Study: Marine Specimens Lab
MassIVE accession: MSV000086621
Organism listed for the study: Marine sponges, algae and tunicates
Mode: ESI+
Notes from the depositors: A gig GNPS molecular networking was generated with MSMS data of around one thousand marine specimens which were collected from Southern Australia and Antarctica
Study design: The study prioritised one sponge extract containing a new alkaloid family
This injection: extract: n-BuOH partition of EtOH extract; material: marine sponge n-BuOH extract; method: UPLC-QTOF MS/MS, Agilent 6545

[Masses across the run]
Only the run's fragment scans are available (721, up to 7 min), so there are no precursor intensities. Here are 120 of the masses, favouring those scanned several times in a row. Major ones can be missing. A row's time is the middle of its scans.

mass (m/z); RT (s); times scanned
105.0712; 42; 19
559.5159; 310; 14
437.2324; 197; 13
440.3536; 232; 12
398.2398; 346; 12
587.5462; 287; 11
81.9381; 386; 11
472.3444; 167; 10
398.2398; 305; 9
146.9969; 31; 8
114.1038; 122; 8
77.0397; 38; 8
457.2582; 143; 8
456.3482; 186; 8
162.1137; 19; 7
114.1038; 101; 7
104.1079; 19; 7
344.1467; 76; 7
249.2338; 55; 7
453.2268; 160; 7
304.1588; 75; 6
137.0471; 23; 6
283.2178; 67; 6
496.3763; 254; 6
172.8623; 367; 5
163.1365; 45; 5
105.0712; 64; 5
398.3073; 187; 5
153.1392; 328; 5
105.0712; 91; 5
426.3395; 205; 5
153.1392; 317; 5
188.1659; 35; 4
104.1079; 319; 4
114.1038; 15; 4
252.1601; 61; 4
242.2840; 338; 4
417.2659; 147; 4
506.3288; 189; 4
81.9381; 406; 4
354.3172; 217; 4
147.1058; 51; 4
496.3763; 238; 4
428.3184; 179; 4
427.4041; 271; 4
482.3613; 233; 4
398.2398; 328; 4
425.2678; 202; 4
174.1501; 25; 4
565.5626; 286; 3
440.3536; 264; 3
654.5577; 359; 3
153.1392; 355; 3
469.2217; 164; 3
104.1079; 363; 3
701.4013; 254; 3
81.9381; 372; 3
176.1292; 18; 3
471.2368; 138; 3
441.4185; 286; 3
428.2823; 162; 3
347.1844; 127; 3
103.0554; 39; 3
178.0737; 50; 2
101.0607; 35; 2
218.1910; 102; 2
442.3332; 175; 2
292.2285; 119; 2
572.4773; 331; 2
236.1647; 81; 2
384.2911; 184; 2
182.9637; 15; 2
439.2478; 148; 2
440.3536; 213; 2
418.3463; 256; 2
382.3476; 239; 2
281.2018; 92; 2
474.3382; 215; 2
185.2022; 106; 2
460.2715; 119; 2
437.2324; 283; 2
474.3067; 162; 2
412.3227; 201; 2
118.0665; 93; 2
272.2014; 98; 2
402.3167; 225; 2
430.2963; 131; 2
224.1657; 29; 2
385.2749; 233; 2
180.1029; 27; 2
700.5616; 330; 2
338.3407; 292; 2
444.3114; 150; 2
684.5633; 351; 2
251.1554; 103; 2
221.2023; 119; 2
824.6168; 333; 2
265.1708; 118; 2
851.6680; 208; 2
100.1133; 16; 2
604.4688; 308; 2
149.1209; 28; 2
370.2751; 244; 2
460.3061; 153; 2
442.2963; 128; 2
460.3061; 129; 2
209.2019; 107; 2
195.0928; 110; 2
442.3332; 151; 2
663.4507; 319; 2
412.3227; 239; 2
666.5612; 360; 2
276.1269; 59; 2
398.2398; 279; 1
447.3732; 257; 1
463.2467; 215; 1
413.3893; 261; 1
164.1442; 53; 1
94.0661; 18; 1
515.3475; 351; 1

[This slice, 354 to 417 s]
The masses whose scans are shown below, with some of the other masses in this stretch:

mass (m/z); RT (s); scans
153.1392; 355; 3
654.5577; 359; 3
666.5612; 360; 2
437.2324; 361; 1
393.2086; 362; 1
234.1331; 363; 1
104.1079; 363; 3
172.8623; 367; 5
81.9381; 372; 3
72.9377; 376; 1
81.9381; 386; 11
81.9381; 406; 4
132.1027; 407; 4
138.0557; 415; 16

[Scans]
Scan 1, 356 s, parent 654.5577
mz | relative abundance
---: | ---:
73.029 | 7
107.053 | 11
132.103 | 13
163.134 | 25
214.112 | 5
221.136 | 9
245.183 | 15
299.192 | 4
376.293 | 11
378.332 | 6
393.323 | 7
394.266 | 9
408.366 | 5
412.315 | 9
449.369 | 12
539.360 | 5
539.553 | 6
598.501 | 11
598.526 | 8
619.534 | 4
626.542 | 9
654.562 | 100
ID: Low-mass fragments fit 132.103 C6H14NO2+, 73.029 C3H5O2+. Formula: undetermined. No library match.

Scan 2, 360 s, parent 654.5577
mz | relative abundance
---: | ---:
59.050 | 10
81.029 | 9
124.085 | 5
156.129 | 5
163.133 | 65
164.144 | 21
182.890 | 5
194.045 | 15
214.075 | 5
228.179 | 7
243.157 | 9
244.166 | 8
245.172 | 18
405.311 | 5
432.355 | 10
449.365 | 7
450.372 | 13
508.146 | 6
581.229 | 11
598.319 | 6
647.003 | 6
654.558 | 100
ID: Low-mass fragments fit 164.144 C11H18N+, 59.050 C3H7O+. Formula: undetermined. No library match.

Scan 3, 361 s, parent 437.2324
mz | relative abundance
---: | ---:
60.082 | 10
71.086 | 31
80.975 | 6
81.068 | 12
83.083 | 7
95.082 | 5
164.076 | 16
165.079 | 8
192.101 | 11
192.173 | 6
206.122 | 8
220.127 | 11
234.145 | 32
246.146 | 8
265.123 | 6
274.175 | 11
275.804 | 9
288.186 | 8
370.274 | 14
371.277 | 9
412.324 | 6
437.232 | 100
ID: Low-mass fragments fit 71.086 C5H11+, 60.082 C3H10N+. Formula: undetermined. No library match.

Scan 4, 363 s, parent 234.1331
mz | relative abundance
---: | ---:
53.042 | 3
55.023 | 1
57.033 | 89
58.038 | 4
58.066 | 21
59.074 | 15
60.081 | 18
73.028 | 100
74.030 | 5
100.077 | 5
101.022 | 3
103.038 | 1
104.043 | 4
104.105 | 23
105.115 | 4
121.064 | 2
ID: Ion formula C10H20NO5+; adduct and structure open. Estimated probability 1.00.
Structure candidates, most likely first:
  0.09 C[N+](C)(C)CCOC(=O)C(O)CCC(=O)O as [M]+ (in silico)
  0.06 Hydroxypropionylcarnitine, C[N+](C)(C)CC(CC(=O)[O-])OC(=O)CCO as [M+H]+
  0.85 other
Peaks:
  57.033 C3H5O+
  58.066 C3H8N+
  60.081 C3H10N+
  73.028 C3H5O2+
  100.077 C5H10NO+

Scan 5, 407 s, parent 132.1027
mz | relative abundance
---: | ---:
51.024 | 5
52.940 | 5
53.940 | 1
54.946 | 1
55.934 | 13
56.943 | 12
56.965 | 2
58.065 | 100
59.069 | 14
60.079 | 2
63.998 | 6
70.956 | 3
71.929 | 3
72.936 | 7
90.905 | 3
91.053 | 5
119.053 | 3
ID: Likely formula C6H13NO2 ([M+H]+, ion C6H14NO2+). Estimated probability 0.82.
Peaks:
  51.024 C4H3+
  58.065 C3H8N+

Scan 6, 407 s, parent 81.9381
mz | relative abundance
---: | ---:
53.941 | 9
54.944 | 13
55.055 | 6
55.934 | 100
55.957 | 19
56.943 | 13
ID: Reads as inorganic or metal-containing ion. Estimated probability 0.80.

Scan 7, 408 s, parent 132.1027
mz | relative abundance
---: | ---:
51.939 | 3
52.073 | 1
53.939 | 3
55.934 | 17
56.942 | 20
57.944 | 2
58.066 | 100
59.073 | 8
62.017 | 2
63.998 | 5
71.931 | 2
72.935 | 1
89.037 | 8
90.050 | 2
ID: Likely formula C6H13NO2 ([M+H]+, ion C6H14NO2+). Estimated probability 0.82.
Peaks:
  58.066 C3H8N+

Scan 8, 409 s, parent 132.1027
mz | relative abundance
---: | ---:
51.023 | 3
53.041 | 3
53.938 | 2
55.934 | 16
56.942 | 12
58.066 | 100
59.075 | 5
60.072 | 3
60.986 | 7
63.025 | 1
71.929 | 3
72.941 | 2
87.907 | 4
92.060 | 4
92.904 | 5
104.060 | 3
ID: Likely formula C6H13NO2 ([M+H]+, ion C6H14NO2+). Estimated probability 0.81.
Peaks:
  58.066 C3H8N+

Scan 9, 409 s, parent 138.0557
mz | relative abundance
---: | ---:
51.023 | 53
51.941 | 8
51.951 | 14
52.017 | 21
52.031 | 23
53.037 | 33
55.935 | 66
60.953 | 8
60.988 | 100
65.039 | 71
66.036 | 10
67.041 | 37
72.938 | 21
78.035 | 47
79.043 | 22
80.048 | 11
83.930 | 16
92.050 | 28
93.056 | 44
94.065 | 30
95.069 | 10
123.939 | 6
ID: Ion formula C7H8NO2+; adduct and structure open. This scan alone may not settle the call. Estimated probability 0.98.
Peaks:
  51.023 C4H3+
  65.039 C5H5+
  78.035 C5H4N+
  92.050 C6H6N+
  94.065 C6H8N+

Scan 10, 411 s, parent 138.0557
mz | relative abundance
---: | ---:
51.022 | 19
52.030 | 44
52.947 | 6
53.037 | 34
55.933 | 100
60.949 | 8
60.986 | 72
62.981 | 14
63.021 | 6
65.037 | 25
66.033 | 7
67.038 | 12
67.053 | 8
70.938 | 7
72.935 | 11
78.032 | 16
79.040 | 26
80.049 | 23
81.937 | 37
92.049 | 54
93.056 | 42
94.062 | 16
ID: Ion formula C7H8NO2+; adduct and structure open. Much of the strong signal is not assigned to this ion.

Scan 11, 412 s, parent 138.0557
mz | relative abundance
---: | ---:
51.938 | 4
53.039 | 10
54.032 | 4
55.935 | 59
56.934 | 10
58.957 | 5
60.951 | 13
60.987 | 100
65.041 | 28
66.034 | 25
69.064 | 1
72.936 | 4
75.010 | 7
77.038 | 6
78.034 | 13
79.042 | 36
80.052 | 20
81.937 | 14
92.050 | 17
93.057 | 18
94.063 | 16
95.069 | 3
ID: Ion formula C7H8NO2+; adduct and structure open. This scan alone may not settle the call. Much of the strong signal is not assigned to this ion.

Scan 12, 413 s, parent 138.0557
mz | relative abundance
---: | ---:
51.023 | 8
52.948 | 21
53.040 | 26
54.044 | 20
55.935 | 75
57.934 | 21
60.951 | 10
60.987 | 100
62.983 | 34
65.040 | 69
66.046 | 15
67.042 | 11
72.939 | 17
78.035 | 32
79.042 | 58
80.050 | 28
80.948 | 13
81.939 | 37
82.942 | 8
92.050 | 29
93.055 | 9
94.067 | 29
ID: Ion formula C7H8NO2+; adduct and structure open. This scan alone may not settle the call. Much of the strong signal is not assigned to this ion.

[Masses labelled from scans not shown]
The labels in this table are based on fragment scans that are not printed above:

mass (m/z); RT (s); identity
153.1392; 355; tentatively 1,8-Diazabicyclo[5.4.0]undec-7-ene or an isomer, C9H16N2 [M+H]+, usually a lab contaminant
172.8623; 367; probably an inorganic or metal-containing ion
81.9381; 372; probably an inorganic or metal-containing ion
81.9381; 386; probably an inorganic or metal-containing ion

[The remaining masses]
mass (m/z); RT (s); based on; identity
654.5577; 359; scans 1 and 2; unknown
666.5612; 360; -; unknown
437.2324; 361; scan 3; unknown
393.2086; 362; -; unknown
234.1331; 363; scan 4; C10H20NO5+
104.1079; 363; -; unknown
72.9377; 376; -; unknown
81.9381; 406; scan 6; probably an inorganic or metal-containing ion
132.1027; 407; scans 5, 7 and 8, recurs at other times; probably C6H13NO2 [M+H]+ (perhaps background, or a peak's tail)
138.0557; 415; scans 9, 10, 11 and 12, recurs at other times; probably C7H8NO2+ (perhaps background, or a peak's tail)